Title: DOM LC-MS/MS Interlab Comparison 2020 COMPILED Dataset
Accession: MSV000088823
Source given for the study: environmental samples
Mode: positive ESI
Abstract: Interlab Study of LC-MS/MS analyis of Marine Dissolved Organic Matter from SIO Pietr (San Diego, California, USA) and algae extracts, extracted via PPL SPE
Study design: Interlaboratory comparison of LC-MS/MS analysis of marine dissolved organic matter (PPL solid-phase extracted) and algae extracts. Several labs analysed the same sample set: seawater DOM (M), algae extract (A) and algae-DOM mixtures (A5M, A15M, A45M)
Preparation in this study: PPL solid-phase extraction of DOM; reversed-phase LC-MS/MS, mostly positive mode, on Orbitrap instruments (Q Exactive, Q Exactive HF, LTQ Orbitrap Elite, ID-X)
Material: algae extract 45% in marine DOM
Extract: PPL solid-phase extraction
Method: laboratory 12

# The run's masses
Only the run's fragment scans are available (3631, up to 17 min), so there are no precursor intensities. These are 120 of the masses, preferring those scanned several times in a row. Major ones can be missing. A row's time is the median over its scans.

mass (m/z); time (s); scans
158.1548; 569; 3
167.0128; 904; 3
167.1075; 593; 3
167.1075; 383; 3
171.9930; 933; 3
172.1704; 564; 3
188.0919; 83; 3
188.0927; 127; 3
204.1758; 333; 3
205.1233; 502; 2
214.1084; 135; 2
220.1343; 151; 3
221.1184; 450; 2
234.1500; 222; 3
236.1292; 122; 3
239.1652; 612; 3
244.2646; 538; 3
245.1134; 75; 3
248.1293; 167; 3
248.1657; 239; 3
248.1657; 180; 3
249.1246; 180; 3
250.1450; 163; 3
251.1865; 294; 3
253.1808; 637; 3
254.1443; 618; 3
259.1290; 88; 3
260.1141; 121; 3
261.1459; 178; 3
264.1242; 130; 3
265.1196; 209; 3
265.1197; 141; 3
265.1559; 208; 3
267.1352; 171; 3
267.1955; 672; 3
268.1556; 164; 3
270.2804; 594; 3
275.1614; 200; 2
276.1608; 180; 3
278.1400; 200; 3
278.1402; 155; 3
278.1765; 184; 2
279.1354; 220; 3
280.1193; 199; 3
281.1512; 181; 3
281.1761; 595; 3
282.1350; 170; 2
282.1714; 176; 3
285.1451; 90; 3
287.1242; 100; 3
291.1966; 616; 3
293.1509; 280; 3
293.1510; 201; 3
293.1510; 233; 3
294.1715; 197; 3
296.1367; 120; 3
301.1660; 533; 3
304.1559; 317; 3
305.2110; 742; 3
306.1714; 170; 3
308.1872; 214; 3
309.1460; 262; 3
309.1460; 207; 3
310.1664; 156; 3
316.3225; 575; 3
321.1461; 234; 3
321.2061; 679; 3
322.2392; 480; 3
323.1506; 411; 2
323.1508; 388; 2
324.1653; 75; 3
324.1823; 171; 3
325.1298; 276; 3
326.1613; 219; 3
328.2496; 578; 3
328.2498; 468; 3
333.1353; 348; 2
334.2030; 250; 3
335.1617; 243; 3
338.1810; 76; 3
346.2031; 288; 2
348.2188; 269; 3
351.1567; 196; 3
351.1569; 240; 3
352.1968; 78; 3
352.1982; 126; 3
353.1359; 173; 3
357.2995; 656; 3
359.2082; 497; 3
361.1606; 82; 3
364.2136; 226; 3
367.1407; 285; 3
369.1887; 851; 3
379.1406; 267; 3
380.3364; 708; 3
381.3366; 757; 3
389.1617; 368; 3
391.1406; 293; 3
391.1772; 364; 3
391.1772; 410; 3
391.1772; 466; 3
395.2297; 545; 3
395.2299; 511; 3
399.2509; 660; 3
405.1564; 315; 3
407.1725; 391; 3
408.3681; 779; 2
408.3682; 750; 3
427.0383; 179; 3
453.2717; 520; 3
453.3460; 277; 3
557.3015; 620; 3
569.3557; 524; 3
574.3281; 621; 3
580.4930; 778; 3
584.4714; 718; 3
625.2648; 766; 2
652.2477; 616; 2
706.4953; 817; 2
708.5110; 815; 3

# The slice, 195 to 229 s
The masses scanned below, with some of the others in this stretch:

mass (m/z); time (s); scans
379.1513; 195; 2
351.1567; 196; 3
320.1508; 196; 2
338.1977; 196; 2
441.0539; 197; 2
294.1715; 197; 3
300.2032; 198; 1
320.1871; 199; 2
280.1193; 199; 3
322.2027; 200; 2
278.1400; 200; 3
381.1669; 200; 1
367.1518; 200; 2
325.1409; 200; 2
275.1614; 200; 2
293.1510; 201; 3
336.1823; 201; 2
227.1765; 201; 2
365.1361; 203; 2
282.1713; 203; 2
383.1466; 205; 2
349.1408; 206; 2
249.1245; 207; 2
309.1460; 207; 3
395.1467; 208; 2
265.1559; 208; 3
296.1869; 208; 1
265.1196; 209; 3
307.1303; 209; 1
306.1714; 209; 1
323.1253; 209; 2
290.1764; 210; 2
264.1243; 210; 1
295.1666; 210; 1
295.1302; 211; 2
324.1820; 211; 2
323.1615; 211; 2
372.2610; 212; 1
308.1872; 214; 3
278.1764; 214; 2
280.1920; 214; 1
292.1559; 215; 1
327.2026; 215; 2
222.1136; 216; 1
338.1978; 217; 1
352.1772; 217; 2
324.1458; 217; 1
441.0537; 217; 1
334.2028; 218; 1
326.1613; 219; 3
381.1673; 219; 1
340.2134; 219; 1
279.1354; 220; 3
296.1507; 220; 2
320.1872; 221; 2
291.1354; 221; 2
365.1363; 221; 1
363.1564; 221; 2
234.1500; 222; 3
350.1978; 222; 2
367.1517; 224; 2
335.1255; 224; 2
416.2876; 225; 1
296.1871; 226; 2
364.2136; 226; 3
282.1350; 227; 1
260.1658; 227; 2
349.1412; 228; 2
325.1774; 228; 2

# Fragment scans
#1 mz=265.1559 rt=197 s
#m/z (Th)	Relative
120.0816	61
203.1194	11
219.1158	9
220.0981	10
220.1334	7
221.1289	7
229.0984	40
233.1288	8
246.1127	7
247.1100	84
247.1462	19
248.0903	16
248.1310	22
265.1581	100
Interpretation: Losses from the precursor: H2O to 247.1462, C2H7N to 220.0981. Small ions: 120.0816 C8H10N+. Often a marker: 120.0816 (phenylalanine immonium); isomers are possible.

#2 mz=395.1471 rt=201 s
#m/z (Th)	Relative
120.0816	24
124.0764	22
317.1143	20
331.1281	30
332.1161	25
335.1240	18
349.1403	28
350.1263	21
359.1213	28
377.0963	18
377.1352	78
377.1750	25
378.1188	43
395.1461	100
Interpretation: Ion formula probably C18H23N2O8+. This scan alone may not settle the call.
Annotated peaks:
- 120.0816 = C8H10N+
- 124.0764 = C7H10NO+
- 317.1143 = C16H17N2O5+ (C2H6O3 lost)
- 331.1281 = C14H21NO8+•
- 332.1161 = C17H18NO6+ (CH5NO2 lost)
- 349.1403 = C17H21N2O6+ (CH2O2 lost)
- 350.1263 = C17H20NO7+ (CH3NO lost)
- 377.1352 = C18H21N2O7+ (H2O lost)
- 395.1461 = C18H23N2O8+ precursor

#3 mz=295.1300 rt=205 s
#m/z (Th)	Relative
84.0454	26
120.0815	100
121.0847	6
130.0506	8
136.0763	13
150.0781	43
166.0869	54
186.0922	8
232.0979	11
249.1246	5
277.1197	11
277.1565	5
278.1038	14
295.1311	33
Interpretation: Likely Glutamylphenylalanine, NC(CCC(=O)NC(Cc1ccccc1)C(=O)O)C(=O)O (C14H18N2O5, [M+H]+). Likely class: Carboxylic acids and derivatives.
Possible structures for C14H18N2O5 [M+H]+ (probability):
- Glutamylphenylalanine, NC(CCC(=O)NC(Cc1ccccc1)C(=O)O)C(=O)O 77%
- something else 23%
Annotated peaks:
- 84.0454 = C4H6NO+
- 120.0815 = C8H10N+ phenylalanine immonium
- 130.0506 = C5H8NO3+ (*C(=O)CCC(N)C(=O)O)
- 136.0763 = C8H10NO+
- 166.0869 = C9H12NO2+ (*NC(Cc1ccccc1)C(=O)O)
- 186.0922 = C12H12NO+
- 232.0979 = C13H14NO3+ (CH5NO2 lost)
- 249.1246 = C13H17N2O3+ (CH2O2 lost)
- 277.1197 = C14H17N2O4+ (H2O lost)
- 278.1038 = C14H16NO5+ (NH3 lost)
- 295.1311 = C14H19N2O5+ precursor

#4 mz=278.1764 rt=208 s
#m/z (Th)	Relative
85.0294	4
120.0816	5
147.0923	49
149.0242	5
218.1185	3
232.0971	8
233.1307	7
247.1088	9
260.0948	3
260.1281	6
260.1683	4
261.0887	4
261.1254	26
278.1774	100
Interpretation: Ion formula probably C16H24NO3+.

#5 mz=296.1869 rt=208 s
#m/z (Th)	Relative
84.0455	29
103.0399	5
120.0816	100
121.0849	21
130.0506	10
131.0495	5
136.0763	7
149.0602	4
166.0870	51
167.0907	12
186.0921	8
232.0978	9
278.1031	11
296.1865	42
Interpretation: Ion C16H26NO4+, likely [M+H]+ of C16H25NO4; structure open.
Annotated peaks:
- 84.0455 = C4H6NO+
- 103.0399 = C4H7O3+
- 120.0816 = C8H10N+
- 130.0506 = C5H8NO3+
- 131.0495 = C9H7O+
- 136.0763 = C8H10NO+
- 166.0870 = C9H12NO2+
- 296.1865 = C16H26NO4+ precursor

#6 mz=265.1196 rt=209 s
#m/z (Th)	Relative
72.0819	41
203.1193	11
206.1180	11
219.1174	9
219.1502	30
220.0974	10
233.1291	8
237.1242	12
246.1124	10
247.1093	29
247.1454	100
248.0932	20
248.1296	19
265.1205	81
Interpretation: Composition C13H17N2O4+; not identified further. Possibly formed in the source.

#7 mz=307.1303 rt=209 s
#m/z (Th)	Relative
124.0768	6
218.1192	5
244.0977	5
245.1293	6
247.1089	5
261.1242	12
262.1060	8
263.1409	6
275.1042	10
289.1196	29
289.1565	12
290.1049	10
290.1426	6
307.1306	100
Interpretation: Ion formula probably C15H19N2O5+.
Annotated peaks:
- 124.0768 = C7H10NO+
- 218.1192 = C13H16NO2+ (C2H3NO3 lost)
- 244.0977 = C14H14NO3+ (CH5NO2 lost)
- 245.1293 = C14H17N2O2+ (CH2O3 lost)
- 247.1089 = C13H15N2O3+ (C2H4O2 lost)
- 261.1242 = C14H17N2O3+ (CH2O2 lost)
- 263.1409 = C14H19N2O3+ (CO2 lost)
- 275.1042 = C14H15N2O4+ (CH4O lost)
- 289.1196 = C15H17N2O4+ (H2O lost)
- 290.1049 = C15H16NO5+ (NH3 lost)
- 307.1306 = C15H19N2O5+ precursor

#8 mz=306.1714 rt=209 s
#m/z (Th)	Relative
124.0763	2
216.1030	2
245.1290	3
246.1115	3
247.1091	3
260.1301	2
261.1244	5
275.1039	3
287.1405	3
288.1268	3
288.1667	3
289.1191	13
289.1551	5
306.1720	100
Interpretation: Ion formula probably C17H24NO4+.

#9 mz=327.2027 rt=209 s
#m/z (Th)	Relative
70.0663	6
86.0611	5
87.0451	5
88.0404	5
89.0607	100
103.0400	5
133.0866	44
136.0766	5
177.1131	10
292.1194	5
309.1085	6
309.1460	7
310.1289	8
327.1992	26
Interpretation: Tentatively heptaethylene glycol, OCCOCCOCCOCCOCCOCCOCCO (C14H30O8, [M+H]+). This scan alone may not settle the call.
Possible structures for C14H30O8 [M+H]+ (probability):
- heptaethylene glycol, OCCOCCOCCOCCOCCOCCOCCO 68%
- something else 32%
Annotated peaks:
- 87.0451 = C4H7O2+
- 89.0607 = C4H9O2+
- 103.0400 = C4H7O3+
- 177.1131 = C8H17O4+

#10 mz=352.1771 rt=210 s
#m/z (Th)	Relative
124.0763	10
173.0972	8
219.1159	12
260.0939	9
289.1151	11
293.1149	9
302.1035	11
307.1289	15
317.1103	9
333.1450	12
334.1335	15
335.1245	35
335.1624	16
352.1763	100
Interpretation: Ion formula probably C18H26NO6+. The call may need more than this one scan.

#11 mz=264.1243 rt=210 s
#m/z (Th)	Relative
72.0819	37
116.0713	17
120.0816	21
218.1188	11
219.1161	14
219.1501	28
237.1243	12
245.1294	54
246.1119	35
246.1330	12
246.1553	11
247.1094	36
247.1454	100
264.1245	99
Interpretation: Ion C14H18NO4+, likely [M+H]+ of C14H17NO4; structure open.

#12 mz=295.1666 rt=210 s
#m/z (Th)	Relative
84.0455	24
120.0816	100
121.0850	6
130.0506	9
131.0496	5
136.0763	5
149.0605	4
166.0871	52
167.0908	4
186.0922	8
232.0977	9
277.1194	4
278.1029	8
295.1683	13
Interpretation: Ion C15H23N2O4+, likely [M+H]+ of C15H22N2O4; structure open. Likely class: Carboxylic acids and derivatives.
Annotated peaks:
- 84.0455 = C4H6NO+
- 120.0816 = C8H10N+
- 130.0506 = C5H8NO3+
- 131.0496 = C9H7O+
- 136.0763 = C8H10NO+
- 149.0605 = C9H9O2+
- 166.0871 = C9H12NO2+
- 186.0922 = C12H12NO+
- 232.0977 = C13H14NO3+
- 295.1683 = C15H23N2O4+ precursor

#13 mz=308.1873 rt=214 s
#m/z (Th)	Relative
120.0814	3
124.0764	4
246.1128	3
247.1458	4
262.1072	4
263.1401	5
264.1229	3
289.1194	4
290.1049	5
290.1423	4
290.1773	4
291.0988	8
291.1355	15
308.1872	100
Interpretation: Composition C17H26NO4+; not identified further. This scan alone may not settle the call.

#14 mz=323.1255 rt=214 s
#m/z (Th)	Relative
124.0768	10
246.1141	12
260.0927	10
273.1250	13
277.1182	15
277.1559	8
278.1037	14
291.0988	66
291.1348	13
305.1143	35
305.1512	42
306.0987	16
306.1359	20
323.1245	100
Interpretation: Ion formula probably C15H19N2O6+.
Annotated peaks:
- 124.0768 = C7H10NO+
- 246.1141 = C14H16NO3+ (CH3NO3 lost)
- 260.0927 = C14H14NO4+ (CH5NO2 lost)
- 278.1037 = C14H16NO5+ (CH3NO lost)
- 291.0988 = C14H15N2O5+ (CH4O lost)
- 305.1143 = C15H17N2O5+ (H2O lost)
- 306.0987 = C15H16NO6+ (NH3 lost)
- 323.1245 = C15H19N2O6+ precursor

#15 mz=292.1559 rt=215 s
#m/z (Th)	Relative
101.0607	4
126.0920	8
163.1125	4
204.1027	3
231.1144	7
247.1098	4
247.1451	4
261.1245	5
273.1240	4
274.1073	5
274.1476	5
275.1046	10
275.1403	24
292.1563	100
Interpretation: Composition C16H22NO4+; not identified further. This scan alone may not settle the call.

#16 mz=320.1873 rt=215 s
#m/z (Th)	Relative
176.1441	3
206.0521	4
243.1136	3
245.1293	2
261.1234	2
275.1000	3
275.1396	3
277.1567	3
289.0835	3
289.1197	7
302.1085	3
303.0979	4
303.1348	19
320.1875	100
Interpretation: Likely metal adduct ion.

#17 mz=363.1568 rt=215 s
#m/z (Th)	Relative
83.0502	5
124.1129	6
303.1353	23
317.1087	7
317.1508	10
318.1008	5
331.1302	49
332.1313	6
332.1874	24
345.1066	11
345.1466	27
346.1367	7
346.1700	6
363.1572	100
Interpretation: Ion C18H23N2O6+, likely [M+H]+ of C18H22N2O6; structure open. This scan alone may not settle the call.
Annotated peaks:
- 83.0502 = C5H7O+
- 124.1129 = C8H14N+
- 303.1353 = C16H19N2O4+ (C2H4O2 lost)
- 317.1508 = C17H21N2O4+ (CH2O2 lost)
- 331.1302 = C17H19N2O5+ (CH4O lost)
- 345.1466 = C18H21N2O5+ (H2O lost)
- 363.1572 = C18H23N2O6+ precursor

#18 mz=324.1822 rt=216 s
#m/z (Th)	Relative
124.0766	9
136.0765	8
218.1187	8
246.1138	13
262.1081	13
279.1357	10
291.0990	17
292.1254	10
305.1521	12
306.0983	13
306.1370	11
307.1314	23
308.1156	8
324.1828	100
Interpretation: Composition C17H26NO5+; not identified further. This ion alone may not settle the call.

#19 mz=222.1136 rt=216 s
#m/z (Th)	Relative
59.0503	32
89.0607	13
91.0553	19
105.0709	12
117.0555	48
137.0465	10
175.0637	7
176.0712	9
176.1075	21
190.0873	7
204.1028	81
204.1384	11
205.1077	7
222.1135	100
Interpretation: Ion C12H16NO3+, likely [M+H]+ of C12H15NO3; structure open.
Annotated peaks:
- 59.0503 = C3H7O+
- 91.0553 = C7H7+
- 105.0709 = C8H9+
- 117.0555 = C5H9O3+
- 176.0712 = C10H10NO2+ (C2H6O lost)
- 176.1075 = C11H14NO+ (CH2O2 lost)
- 190.0873 = C11H12NO2+ (CH4O lost)
- 204.1028 = C12H14NO2+ (H2O lost)
- 222.1135 = C12H16NO3+ precursor

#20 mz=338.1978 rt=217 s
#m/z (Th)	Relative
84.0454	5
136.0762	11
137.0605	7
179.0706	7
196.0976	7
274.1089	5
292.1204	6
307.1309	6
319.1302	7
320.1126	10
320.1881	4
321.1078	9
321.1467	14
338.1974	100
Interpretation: Composition C18H28NO5+; not identified further. This scan alone may not settle the call.

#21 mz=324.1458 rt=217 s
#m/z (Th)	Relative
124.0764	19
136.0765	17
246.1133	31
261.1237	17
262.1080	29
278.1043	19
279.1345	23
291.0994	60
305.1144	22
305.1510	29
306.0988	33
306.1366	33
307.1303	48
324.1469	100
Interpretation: Ion C16H22NO6+, likely [M+H]+ of C16H21NO6; structure open. This scan alone may not settle the call.
Annotated peaks:
- 124.0764 = C7H10NO+
- 136.0765 = C8H10NO+
- 246.1133 = C14H16NO3+ (C2H6O3 lost)
- 262.1080 = C14H16NO4+ (C2H6O2 lost)
- 278.1043 = C14H16NO5+ (C2H6O lost)
- 306.1366 = C16H20NO5+ (H2O lost)
- 324.1469 = C16H22NO6+ precursor

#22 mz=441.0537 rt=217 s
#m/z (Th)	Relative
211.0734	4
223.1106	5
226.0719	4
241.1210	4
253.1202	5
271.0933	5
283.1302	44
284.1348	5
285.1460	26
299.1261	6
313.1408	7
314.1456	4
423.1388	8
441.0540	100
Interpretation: No confident match or formula.

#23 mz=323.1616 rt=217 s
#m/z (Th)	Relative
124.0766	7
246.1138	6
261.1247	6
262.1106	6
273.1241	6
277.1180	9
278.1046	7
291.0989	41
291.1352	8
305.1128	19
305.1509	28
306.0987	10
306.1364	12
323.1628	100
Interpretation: Ion C16H23N2O5+, likely [M+H]+ of C16H22N2O5; structure open. Likely class: Carboxylic acids and derivatives. This scan alone may not settle the call.
Possible structures for C16H22N2O5 [M+H]+ (probability):
- COC(=O)C(N)CCC(=O)NC(Cc1ccccc1)C(=O)OC (in silico) 17%
- something else 83%
Annotated peaks:
- 124.0766 = C7H10NO+
- 246.1138 = C14H16NO3+ (C2H7NO2 lost)
- 261.1247 = C14H17N2O3+ (C2H6O2 lost)
- 273.1241 = C15H17N2O3+
- 278.1046 = C14H16NO5+ (C2H7N lost)
- 291.1352 = C15H19N2O4+ (CH4O lost)
- 305.1509 = C16H21N2O4+ (H2O lost)
- 306.1364 = C16H20NO5+ (NH3 lost)
- 323.1628 = C16H23N2O5+ precursor

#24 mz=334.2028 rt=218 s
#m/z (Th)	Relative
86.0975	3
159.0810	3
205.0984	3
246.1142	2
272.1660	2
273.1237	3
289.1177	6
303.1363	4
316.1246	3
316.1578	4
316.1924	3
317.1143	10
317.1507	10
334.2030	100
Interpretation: Ion formula probably C19H28NO4+.

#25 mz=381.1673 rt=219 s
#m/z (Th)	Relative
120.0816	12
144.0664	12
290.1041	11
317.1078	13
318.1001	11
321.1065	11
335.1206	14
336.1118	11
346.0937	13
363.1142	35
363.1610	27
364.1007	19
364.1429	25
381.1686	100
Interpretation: Ion C18H25N2O7+, likely [M+H]+ of C18H24N2O7; structure open. This scan alone may not settle the call.
Annotated peaks:
- 120.0816 = C8H10N+
- 144.0664 = C6H10NO3+
- 290.1041 = C15H16NO5+ (C3H9NO2 lost)
- 318.1001 = C16H16NO6+
- 364.1429 = C18H22NO7+ (NH3 lost)
- 381.1686 = C18H25N2O7+ precursor

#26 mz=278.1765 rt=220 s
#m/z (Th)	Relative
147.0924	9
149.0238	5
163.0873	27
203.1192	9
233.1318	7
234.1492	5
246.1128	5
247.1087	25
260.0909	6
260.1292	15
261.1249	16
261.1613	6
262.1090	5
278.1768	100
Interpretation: Ion formula probably C16H24NO3+.

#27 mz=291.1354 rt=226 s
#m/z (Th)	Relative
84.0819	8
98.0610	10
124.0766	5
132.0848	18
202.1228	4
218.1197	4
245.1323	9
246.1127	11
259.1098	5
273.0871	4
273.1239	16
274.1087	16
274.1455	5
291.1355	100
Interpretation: Composition C15H19N2O4+; not identified further.
Annotated peaks:
- 84.0819 = C5H10N+
- 98.0610 = C5H8NO+
- 124.0766 = C7H10NO+
- 218.1197 = C13H16NO2+ (C2H3NO2 lost)
- 259.1098 = C14H15N2O3+ (CH4O lost)
- 273.1239 = C15H17N2O3+ (H2O lost)
- 274.1087 = C15H16NO4+ (NH3 lost)
- 291.1355 = C15H19N2O4+ precursor

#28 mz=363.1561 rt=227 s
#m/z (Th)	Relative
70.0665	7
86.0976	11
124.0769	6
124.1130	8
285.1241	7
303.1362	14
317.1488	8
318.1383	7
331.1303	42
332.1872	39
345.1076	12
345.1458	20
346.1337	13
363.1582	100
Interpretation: Ion formula probably C18H23N2O6+. This scan alone may not settle the call.
Annotated peaks:
- 70.0665 = C4H8N+
- 86.0976 = C5H12N+
- 124.0769 = C7H10NO+
- 124.1130 = C8H14N+
- 285.1241 = C16H17N2O3+ (C2H6O3 lost)
- 303.1362 = C16H19N2O4+ (C2H4O2 lost)
- 331.1303 = C17H19N2O5+ (CH4O lost)
- 345.1458 = C18H21N2O5+ (H2O lost)
- 363.1582 = C18H23N2O6+ precursor

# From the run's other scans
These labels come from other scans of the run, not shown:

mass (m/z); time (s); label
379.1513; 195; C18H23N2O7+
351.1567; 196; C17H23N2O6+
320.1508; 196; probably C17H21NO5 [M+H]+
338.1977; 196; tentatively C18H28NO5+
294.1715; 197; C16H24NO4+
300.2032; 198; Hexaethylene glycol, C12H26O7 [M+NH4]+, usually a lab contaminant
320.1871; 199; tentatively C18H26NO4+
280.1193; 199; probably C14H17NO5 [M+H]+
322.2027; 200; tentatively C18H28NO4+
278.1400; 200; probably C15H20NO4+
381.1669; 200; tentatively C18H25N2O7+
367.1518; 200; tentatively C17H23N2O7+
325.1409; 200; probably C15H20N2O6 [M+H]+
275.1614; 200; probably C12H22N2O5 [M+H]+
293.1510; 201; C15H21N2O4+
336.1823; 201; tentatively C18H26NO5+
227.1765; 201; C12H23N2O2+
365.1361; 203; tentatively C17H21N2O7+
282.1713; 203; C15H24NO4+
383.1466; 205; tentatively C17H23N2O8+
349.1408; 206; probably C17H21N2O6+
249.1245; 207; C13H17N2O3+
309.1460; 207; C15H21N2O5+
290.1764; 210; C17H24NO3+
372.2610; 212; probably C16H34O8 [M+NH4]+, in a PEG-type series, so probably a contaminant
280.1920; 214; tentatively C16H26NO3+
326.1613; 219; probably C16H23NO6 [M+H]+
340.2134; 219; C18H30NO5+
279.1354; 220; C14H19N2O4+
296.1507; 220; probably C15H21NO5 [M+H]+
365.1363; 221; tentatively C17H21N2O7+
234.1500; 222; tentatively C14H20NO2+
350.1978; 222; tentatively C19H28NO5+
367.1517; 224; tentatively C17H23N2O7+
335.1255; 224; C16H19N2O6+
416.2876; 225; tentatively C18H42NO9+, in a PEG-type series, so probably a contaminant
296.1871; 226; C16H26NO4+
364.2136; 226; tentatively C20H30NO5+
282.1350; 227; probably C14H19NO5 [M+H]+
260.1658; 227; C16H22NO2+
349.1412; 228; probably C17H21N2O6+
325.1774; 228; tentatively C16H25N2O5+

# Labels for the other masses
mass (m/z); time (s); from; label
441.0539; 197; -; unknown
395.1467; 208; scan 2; tentatively C18H23N2O8+
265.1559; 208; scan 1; unknown
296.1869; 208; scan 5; probably C16H25NO4 [M+H]+
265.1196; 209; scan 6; probably C13H17N2O4+
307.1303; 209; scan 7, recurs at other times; tentatively C15H19N2O5+ (perhaps background, or a peak's tail)
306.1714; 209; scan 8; tentatively C17H24NO4+
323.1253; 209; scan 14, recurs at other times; tentatively C15H19N2O6+ (perhaps background, or a peak's tail)
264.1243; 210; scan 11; probably C14H17NO4 [M+H]+
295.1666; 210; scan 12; probably C15H22N2O4 [M+H]+
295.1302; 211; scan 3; likely Glutamylphenylalanine, C14H18N2O5 [M+H]+
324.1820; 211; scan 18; probably C17H26NO5+
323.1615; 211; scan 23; probably C16H22N2O5 [M+H]+
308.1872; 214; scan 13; probably C17H26NO4+
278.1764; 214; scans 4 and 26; tentatively C16H24NO3+
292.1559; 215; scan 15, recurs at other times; probably C16H22NO4+ (perhaps background, or a peak's tail)
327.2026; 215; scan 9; tentatively heptaethylene glycol, C14H30O8 [M+H]+, usually a lab contaminant
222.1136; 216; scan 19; probably C12H15NO3 [M+H]+
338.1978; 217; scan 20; probably C18H28NO5+
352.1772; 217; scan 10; tentatively C18H26NO6+
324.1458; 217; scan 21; probably C16H21NO6 [M+H]+
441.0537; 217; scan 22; unknown
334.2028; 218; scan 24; tentatively C19H28NO4+
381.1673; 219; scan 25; probably C18H24N2O7 [M+H]+
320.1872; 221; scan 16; probably a metal adduct ion
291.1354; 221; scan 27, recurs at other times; C15H19N2O4+ (perhaps background, or a peak's tail)
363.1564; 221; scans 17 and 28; probably C18H22N2O6 [M+H]+